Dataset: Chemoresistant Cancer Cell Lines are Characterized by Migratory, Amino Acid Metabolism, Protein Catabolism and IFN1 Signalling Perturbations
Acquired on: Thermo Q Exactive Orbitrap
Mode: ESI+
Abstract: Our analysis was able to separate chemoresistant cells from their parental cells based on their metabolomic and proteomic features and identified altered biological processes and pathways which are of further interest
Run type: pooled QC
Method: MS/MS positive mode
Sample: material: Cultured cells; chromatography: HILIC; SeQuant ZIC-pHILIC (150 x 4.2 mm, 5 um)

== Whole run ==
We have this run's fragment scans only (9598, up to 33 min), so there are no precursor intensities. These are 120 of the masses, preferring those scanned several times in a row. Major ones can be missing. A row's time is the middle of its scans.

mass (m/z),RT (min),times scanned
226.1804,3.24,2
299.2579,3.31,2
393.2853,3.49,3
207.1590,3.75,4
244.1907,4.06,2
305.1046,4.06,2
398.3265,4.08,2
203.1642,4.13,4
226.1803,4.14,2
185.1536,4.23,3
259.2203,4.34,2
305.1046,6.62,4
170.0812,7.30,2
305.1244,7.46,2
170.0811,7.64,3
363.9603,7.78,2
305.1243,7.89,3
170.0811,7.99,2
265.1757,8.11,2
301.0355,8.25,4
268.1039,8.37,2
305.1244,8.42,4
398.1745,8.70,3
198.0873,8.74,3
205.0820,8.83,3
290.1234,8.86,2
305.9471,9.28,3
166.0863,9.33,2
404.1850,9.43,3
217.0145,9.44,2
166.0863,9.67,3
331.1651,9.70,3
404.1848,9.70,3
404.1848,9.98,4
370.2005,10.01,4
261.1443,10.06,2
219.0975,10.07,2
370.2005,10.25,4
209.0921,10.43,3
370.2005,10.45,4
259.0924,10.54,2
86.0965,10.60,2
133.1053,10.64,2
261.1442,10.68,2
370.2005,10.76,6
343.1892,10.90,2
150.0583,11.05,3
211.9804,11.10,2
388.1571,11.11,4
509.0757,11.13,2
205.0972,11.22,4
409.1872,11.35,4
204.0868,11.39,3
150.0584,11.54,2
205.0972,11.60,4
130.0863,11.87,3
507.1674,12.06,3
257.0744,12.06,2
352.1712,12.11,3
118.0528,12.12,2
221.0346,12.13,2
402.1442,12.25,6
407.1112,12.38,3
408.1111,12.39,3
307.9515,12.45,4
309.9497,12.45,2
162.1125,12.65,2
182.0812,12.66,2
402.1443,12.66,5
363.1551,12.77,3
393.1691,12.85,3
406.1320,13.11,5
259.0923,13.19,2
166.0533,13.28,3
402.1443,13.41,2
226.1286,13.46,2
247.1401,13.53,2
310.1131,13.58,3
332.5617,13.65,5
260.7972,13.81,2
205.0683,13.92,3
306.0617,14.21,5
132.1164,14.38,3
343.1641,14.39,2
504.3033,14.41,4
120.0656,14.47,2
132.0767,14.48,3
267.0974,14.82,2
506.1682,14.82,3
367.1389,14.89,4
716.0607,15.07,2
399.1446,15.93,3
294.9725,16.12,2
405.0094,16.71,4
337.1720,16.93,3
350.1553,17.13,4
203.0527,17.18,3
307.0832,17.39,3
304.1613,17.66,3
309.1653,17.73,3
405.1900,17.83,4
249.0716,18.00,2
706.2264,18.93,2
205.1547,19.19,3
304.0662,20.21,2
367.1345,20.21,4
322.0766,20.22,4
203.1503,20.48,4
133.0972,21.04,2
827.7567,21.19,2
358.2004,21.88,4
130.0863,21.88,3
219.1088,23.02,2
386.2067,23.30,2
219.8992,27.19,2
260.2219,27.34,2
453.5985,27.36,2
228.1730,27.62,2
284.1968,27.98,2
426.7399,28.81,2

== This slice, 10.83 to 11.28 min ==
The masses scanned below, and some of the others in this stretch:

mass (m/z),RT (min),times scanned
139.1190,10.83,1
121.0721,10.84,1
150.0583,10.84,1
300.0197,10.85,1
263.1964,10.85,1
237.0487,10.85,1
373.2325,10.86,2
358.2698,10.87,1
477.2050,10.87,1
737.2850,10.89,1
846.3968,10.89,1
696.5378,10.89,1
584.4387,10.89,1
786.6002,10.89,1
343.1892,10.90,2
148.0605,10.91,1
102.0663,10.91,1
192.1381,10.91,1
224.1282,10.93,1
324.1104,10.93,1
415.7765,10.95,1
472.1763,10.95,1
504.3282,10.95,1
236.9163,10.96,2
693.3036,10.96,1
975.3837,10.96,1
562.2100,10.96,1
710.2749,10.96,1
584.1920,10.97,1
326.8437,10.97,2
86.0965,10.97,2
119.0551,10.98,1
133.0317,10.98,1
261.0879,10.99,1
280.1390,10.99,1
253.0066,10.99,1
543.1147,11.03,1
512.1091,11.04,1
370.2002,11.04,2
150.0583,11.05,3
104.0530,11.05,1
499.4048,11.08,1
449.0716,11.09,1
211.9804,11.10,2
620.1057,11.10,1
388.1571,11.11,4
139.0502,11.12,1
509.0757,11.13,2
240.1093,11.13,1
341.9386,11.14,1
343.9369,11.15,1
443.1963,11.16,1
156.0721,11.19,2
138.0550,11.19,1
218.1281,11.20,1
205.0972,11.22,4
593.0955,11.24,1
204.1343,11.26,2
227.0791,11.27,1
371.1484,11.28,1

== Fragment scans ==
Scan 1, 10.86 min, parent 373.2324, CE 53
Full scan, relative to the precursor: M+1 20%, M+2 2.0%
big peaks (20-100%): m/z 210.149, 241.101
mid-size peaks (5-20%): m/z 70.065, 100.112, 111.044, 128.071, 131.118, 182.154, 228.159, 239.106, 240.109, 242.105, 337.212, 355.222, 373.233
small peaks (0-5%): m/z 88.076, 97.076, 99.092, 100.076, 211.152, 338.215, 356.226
Composition C18H33N2O6+; not identified further. This scan alone may not settle the call. Much of the strong signal is not assigned to this ion.

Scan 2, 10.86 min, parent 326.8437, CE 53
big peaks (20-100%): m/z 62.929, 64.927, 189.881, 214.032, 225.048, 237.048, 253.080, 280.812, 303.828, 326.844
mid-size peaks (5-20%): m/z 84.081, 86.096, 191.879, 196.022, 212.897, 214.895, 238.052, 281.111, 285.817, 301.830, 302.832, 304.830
Reads as inorganic or metal-containing ion. Estimated probability 0.80. The spectrum may be mixed.

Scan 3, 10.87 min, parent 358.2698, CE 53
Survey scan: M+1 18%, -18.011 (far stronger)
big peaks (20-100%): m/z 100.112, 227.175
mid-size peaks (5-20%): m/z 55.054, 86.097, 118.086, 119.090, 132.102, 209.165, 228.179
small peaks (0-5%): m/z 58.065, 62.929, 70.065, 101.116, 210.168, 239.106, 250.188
Ion formula probably C18H36N3O4+. This spectrum alone may not be enough to confirm it. Estimated probability 0.73.
Annotated peaks: m/z 55.054 C4H7+; m/z 58.065 C3H8N+; m/z 86.097 C5H12N+; m/z 100.112 C6H14N+; m/z 118.086 C5H12NO2+; m/z 132.102 C6H14NO2+; m/z 209.165 C12H21N2O+ (loss of C6H15NO3); m/z 227.175 C12H23N2O2+ (loss of C6H13NO2)

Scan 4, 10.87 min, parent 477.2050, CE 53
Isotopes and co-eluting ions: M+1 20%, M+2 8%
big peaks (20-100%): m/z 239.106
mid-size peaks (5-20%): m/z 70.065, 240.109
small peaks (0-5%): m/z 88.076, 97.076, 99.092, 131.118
Composition C16H37N4O8S2+; not identified further. Estimated probability 0.99. Likely class: Diazinanes.
Annotated peaks: m/z 70.065 C4H8N+; m/z 131.118 C6H15N2O+; m/z 239.106 C8H19N2O4S+

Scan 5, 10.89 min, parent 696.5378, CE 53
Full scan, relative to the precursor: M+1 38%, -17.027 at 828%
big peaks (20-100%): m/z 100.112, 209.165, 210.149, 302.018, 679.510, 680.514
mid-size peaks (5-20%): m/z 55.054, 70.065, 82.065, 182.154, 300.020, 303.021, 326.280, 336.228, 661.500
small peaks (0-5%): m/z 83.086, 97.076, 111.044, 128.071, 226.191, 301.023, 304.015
[M+NH4]+ of C36H66N6O6; a weak lead is O=C1CCCCC(=O)NCCCCCCNC(=O)CCCCC(=O)NCCCCCCNC(=O)CCCCC(=O)NCCCCCCN1 or something close to it. Estimated probability 0.51.
Annotated peaks: m/z 55.054 C4H7+; m/z 70.065 C4H8N+; m/z 82.065 C5H8N+; m/z 83.086 C6H11+; m/z 97.076 C5H9N2+; m/z 100.112 C6H14N+; m/z 111.044 C6H7O2+; m/z 128.071 C6H10NO2+; m/z 182.154 C11H20NO+; m/z 209.165 C12H21N2O+; m/z 210.149 C12H20NO2+; m/z 226.191 C12H24N3O+; m/z 336.228 C18H30N3O3+; m/z 661.500 C36H65N6O5+ (loss of H2O + NH3); m/z 679.510 C36H67N6O6+ (loss of NH3)
Chance of each structure for C36H66N6O6 [M+NH4]+: O=C1CCCCC(=O)NCCCCCCNC(=O)CCCCC(=O)NCCCCCCNC(=O)CCCCC(=O)NCCCCCCN1: 0.34; something else: 0.66

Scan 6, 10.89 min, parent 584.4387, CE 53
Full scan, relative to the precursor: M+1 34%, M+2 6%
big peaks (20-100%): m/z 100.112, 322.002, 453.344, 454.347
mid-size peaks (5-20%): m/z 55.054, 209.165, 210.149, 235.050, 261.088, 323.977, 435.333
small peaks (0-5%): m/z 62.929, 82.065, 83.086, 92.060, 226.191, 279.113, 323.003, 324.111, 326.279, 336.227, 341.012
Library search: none. No confident formula. By mass alone: 100.112 C6H14N+, 55.054 C4H7+.

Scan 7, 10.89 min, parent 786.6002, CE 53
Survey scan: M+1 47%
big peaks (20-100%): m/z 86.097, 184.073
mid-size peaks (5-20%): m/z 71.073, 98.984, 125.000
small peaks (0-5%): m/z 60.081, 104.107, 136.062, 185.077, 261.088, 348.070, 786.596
Level 3: PC 36:2 | C44H84NO8P | [M+H]+.
Annotated peaks: m/z 60.081 C3H10N+; m/z 86.097 C5H12N+; m/z 98.984 H4O4P+; m/z 125.000 C2H6O4P+; m/z 184.073 C5H15NO4P+; m/z 786.596 precursor

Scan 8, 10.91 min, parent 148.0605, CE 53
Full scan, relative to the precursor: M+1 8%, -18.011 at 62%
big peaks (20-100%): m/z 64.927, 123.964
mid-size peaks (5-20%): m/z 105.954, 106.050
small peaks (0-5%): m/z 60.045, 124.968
Composition C5H10NO4+; not identified further. Much of the strong signal is not assigned to this ion.

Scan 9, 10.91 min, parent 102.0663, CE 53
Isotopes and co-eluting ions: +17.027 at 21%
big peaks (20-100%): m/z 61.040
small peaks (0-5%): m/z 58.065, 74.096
Composition C3H8N3O+; not identified further. Estimated probability 1.00.

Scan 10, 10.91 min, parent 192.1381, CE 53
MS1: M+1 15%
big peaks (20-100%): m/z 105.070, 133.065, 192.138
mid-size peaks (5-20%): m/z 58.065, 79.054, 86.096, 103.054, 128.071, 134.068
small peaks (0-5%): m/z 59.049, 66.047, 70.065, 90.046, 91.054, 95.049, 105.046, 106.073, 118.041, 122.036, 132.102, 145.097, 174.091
Likely (4-acetylphenyl)methyl-trimethylazanium, CC(=O)c1ccc(C[N+](C)(C)C)cc1 (C12H18NO, [M]+). Estimated probability 0.71.
Annotated peaks: m/z 58.065 C3H8N+ dimethyliminium; m/z 70.065 C4H8N+ (loss of C8H10O); m/z 79.054 C6H7+ (loss of C6H11NO); m/z 86.096 C5H12N+ (loss of C7H6O); m/z 95.049 C6H7O+ (loss of C6H11N); m/z 103.054 C8H7+ (loss of C4H11NO); m/z 105.070 C8H9+ (loss of C4H9NO); m/z 133.065 C9H9O+ (loss of C3H9N); m/z 192.138 precursor
Chance of each structure for C12H18NO [M]+: (4-acetylphenyl)methyl-trimethylazanium, CC(=O)c1ccc(C[N+](C)(C)C)cc1: 0.71; something else: 0.29

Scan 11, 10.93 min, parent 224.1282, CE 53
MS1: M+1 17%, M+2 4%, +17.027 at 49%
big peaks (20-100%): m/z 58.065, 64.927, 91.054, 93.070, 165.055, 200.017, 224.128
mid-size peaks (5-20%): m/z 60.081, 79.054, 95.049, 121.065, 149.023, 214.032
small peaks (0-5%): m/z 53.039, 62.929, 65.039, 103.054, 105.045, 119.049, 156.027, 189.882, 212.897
Composition C12H18NO3+; not identified further. Estimated probability 1.00.
Annotated peaks: m/z 53.039 C4H5+ (loss of C8H13NO3); m/z 58.065 C3H8N+ (loss of C9H10O3); m/z 60.081 C3H10N+ (loss of C9H8O3); m/z 65.039 C5H5+ (loss of C7H13NO3); m/z 79.054 C6H7+ (loss of C6H11NO3); m/z 91.054 C7H7+ (loss of C5H11NO3); m/z 93.070 C7H9+ (loss of C5H9NO3); m/z 95.049 C6H7O+ (loss of C6H11NO2); m/z 103.054 C8H7+ (loss of C4H11NO3); m/z 119.049 C8H7O+ (loss of C4H11NO2); m/z 121.065 C8H9O+ (loss of C4H9NO2); m/z 165.055 C9H9O3+ (loss of C3H9N); m/z 224.128 precursor
Chance of each structure for C12H18NO3 [M]+: tyrosine betaine, C[N+](C)(C)C(Cc1ccc(O)cc1)C(=O)O: 0.10; C[N+](C)(C)CC(OC(=O)O)c1ccccc1 (in silico): 0.05; something else: 0.85

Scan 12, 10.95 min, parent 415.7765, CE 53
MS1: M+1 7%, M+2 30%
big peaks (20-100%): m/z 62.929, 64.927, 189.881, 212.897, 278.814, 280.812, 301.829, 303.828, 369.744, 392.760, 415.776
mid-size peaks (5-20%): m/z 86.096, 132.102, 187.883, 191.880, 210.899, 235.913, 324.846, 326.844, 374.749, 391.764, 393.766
Reads as inorganic or metal-containing ion. Estimated probability 0.80.

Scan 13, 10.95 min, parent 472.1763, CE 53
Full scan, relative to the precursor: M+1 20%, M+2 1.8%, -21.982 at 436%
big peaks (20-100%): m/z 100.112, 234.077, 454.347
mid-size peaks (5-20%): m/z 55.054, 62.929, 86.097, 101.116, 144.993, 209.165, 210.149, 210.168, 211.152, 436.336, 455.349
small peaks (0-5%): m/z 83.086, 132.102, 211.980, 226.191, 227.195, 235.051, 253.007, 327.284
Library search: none. No confident formula. By mass alone: 100.112 C6H14N+, 86.097 C5H12N+, 55.054 C4H7+.

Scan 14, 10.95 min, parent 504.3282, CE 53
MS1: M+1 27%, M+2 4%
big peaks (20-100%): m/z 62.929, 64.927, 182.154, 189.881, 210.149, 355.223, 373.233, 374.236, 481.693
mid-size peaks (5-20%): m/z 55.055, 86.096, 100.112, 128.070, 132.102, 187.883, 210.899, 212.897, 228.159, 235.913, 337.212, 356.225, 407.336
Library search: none. Tentative formulas, best first: C24H46N3O8+ 0.09. By mass alone: 132.102 C6H14NO2+, 128.070 C6H10NO2+, 100.112 C6H14N+, 86.096 C5H12N+, 55.055 C4H7+.

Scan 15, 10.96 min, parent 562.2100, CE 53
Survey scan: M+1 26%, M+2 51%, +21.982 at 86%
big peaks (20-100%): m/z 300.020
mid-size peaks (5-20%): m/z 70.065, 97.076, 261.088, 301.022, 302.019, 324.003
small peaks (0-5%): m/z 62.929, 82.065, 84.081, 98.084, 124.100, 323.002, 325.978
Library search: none. No confident formula. By mass alone: 97.076 C5H9N2+, 70.065 C4H8N+.

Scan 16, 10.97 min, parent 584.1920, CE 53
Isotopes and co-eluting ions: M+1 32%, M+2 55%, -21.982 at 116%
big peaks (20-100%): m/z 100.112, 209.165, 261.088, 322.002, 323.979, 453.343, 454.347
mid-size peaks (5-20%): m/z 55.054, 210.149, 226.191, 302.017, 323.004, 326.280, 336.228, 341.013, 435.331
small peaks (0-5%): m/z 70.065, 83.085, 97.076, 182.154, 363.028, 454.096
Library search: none. No confident formula. By mass alone: 100.112 C6H14N+, 55.054 C4H7+.

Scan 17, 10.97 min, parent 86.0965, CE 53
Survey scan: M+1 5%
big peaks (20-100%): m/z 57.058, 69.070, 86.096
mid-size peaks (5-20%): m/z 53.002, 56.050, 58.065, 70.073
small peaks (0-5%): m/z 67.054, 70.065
Composition C5H12N+; not identified further. Possibly formed in the source. Estimated probability 1.00.
Annotated peaks: m/z 56.050 C3H6N+ (loss of C2H6); m/z 58.065 C3H8N+ (loss of C2H4); m/z 69.070 C5H9+ (loss of NH3); m/z 86.096 precursor

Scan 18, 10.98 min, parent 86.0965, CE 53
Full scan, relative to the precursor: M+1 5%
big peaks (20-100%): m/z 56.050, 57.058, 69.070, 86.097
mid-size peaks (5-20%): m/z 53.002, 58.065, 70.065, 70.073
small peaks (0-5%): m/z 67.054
Composition C5H12N+; not identified further. Possibly formed in the source. Estimated probability 1.00.
Annotated peaks: m/z 56.050 C3H6N+ (loss of C2H6); m/z 58.065 C3H8N+ (loss of C2H4); m/z 69.070 C5H9+ (loss of NH3); m/z 70.065 C4H8N+ (loss of CH4); m/z 86.097 precursor

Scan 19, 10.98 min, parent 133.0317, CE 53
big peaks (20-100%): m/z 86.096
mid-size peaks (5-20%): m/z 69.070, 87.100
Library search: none. No confident formula. By mass alone: 69.070 C5H9+. The spectrum may be mixed.

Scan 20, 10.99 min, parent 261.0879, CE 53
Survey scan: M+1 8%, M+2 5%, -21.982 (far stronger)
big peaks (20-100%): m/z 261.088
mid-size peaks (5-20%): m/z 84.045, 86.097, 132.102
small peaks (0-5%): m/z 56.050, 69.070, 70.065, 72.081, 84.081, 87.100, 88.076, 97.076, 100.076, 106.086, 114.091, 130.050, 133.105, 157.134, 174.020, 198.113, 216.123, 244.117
Likely 4-(2-Hydroxyethyl)-1-piperazineethanesulfonic acid, O=S(=O)(O)CCN1CCN(CCO)CC1 (C8H18N2O4S, [M+Na]+). Estimated probability 0.89.
Annotated peaks: m/z 56.050 C3H6N+; m/z 69.070 C5H9+ (loss of C3H9N2NaO4S); m/z 70.065 C4H8N+ (loss of C4H10NNaO4S); m/z 72.081 C4H10N+ (loss of C4H8NNaO4S); m/z 84.045 C4H6NO+; m/z 84.081 C5H10N+ (loss of C3H8NNaO4S); m/z 86.097 C5H12N+ (loss of C3H6NNaO4S); m/z 88.076 C4H10NO+ (loss of C4H8NNaO3S); m/z 97.076 C5H9N2+; m/z 100.076 C5H10NO+ (loss of C3H8NNaO3S); m/z 106.086 C4H12NO2+ (loss of C4H6NNaO2S); m/z 114.091 C6H12NO+ (loss of C2H6NNaO3S); m/z 130.050 C5H8NO3+; m/z 132.102 C6H14NO2+ (loss of C2H4NNaO2S); m/z 157.134 C8H17N2O+ (loss of HNaO3S); m/z 174.020 C4H9NNaO3S+ (loss of C4H9NO); m/z 261.088 precursor
Chance of each structure for C8H18N2O4S [M+Na]+: 4-(2-Hydroxyethyl)-1-piperazineethanesulfonic acid, O=S(=O)(O)CCN1CCN(CCO)CC1: 0.89; something else: 0.11

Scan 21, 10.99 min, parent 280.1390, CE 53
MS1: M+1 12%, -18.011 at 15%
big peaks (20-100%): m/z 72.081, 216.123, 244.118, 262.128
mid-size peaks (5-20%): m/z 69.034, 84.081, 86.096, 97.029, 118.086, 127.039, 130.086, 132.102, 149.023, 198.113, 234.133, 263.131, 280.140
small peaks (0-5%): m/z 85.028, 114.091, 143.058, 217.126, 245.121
Likely formula C11H21NO7 ([M+H]+, ion C11H22NO7+). Estimated probability 0.97. Likely class: Carboxylic acids and derivatives.
Annotated peaks: m/z 69.034 C4H5O+; m/z 72.081 C4H10N+; m/z 84.081 C5H10N+ (loss of C6H12O7); m/z 85.028 C4H5O2+ (loss of C7H17NO5); m/z 86.096 C5H12N+ (loss of C6H10O7); m/z 97.029 C5H5O2+; m/z 118.086 C5H12NO2+ (loss of C6H10O5); m/z 127.039 C6H7O3+; m/z 130.086 C6H12NO2+ (loss of C5H10O5); m/z 132.102 C6H14NO2+ (loss of C5H8O5); m/z 149.023 C8H5O3+; m/z 198.113 C10H16NO3+; m/z 216.123 C10H18NO4+ (loss of CH2O2 + H2O); m/z 234.133 C10H20NO5+ (loss of CH2O2); m/z 244.118 C11H18NO5+ (loss of 2 H2O); m/z 262.128 C11H20NO6+ (loss of H2O); m/z 280.140 precursor
Chance of each structure for C11H21NO7 [M+H]+: CC(C)C(NCC(=O)C(O)C(O)C(O)CO)C(=O)O: 0.12; N-(1-Deoxy-1-fructosyl)valine, CC(C)C(NCC1(O)OC(CO)C(O)C1O)C(=O)O: 0.08; N-(1-deoxy-fructopyranos-1-yl)-valine betaine, CC(C)C(NCC1(O)OCC(O)C(O)C1O)C(=O)O: 0.06; CC(C)C(NC(C=O)C(O)C(O)C(O)CO)C(=O)O: 0.05; something else: 0.69

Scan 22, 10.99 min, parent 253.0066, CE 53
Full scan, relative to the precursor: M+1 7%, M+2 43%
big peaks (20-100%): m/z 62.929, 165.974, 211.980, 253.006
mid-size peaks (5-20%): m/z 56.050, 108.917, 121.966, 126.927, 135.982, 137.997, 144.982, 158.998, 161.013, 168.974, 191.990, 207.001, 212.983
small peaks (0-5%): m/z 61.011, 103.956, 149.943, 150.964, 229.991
Reads as inorganic or metal-containing ion. Estimated probability 0.80.

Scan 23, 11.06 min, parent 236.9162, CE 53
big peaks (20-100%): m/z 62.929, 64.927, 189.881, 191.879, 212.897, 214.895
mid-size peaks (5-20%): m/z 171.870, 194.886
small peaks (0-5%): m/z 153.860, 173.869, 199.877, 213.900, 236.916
Reads as inorganic or metal-containing ion. Estimated probability 0.80.

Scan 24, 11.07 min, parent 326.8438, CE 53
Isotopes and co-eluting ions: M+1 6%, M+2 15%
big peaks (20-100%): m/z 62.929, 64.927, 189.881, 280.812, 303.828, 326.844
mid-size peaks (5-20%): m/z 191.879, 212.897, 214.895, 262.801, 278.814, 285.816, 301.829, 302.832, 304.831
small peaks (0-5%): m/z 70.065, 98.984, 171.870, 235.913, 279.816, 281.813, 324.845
Reads as inorganic or metal-containing ion. Estimated probability 0.80.

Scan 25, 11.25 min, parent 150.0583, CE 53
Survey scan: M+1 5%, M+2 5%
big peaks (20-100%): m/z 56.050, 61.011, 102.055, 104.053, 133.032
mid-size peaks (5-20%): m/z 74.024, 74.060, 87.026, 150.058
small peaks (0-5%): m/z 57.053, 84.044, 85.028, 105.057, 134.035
Level 2: Methionine | C5H11NO2S | [M+H]+ | CSCCC(N)C(=O)O No standard was run, so an isomer is possible. Class: Organic acids and derivatives / Carboxylic acids and derivatives.
Annotated peaks: m/z 56.050 C3H6N+ (loss of C2H6O2S); m/z 61.011 C2H5S+ (loss of C3H7NO2); m/z 74.024 C2H4NO2+ (loss of C3H8S); m/z 74.060 C3H8NO+ (loss of C2H4OS); m/z 84.044 C4H6NO+; m/z 85.028 C4H5O2+; m/z 87.026 C4H7S+ (loss of CH5NO2); m/z 102.055 C4H8NO2+ (loss of CH4S); m/z 104.053 C4H10NS+ (loss of CH2O2); m/z 133.032 C5H9O2S+ (loss of NH3); m/z 150.058 precursor

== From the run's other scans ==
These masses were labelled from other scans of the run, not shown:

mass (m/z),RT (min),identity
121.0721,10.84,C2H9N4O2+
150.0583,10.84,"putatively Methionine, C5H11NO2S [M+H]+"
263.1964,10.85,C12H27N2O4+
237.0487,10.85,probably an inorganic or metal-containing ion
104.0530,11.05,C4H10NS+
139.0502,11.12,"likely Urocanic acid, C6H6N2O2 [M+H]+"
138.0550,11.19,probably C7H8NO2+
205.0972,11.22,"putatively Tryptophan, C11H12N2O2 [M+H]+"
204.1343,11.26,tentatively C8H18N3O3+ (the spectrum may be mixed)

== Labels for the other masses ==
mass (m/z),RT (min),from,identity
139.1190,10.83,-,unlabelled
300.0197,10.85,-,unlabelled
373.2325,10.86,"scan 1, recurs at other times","probably C18H33N2O6+ (the spectrum may be mixed) (perhaps background, or a peak's tail)"
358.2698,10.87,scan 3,tentatively C18H36N3O4+
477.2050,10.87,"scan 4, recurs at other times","C16H37N4O8S2+ (perhaps background, or a peak's tail)"
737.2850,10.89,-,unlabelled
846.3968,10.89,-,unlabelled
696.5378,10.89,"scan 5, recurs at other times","tentatively O=C1CCCCC(=O)NCCCCCCNC(=O)CCCCC(=O)NCCCCCCNC(=O)CCCCC(=O)NCCCCCCN1 or an isomer, C36H66N6O6 [M+NH4]+, usually a lab contaminant (perhaps background, or a peak's tail)"
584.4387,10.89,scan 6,unlabelled
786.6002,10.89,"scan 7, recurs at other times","PC 36:2, C44H84NO8P [M+H]+ (perhaps background, or a peak's tail)"
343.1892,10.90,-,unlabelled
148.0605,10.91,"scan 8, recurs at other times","probably C5H10NO4+ (the spectrum may be mixed) (perhaps background, or a peak's tail)"
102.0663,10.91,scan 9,C3H8N3O+
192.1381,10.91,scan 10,"likely (4-acetylphenyl)methyl-trimethylazanium, C12H18NO [M]+"
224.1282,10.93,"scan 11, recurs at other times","C12H18NO3+ (perhaps background, or a peak's tail)"
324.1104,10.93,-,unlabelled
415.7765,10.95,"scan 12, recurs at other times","probably an inorganic or metal-containing ion (perhaps background, or a peak's tail)"
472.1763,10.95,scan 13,unlabelled
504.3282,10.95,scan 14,unlabelled
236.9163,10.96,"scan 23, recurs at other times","probably an inorganic or metal-containing ion (perhaps background, or a peak's tail)"
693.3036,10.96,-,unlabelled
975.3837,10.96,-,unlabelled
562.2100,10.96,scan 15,unlabelled
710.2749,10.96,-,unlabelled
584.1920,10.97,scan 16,unlabelled
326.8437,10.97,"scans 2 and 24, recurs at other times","probably an inorganic or metal-containing ion (perhaps background, or a peak's tail)"
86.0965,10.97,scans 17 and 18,C5H12N+
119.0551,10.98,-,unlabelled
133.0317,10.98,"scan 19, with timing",probably [M+H-NH3]+ of the molecule that gives 150.0583 (putatively Methionine)
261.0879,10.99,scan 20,"likely 4-(2-Hydroxyethyl)-1-piperazineethanesulfonic acid, C8H18N2O4S [M+Na]+, usually a lab contaminant"
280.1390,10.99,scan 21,probably C11H21NO7 [M+H]+
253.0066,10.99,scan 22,probably an inorganic or metal-containing ion
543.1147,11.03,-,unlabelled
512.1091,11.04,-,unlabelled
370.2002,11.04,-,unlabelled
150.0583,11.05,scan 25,"putatively Methionine, C5H11NO2S [M+H]+"
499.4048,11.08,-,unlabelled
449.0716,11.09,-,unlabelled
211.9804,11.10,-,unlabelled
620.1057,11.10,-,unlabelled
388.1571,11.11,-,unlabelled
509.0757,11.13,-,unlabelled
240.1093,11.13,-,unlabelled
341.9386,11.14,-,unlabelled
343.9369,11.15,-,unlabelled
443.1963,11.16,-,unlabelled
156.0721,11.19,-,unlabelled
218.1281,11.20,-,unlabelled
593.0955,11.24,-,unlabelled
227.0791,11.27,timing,probably [M+Na]+ of the molecule that gives 205.0972 (putatively Tryptophan)
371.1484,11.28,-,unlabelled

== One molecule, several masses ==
- At 11.05 min, 2 masses probably come from one molecule, putatively Methionine (C5H11NO2S): 150.0583 [M+H]+ and 133.0317 [M+H-NH3]+.
- At 11.22 min, 2 masses probably come from one molecule, putatively Tryptophan (C11H12N2O2): 205.0972 [M+H]+ and 227.0791 [M+Na]+.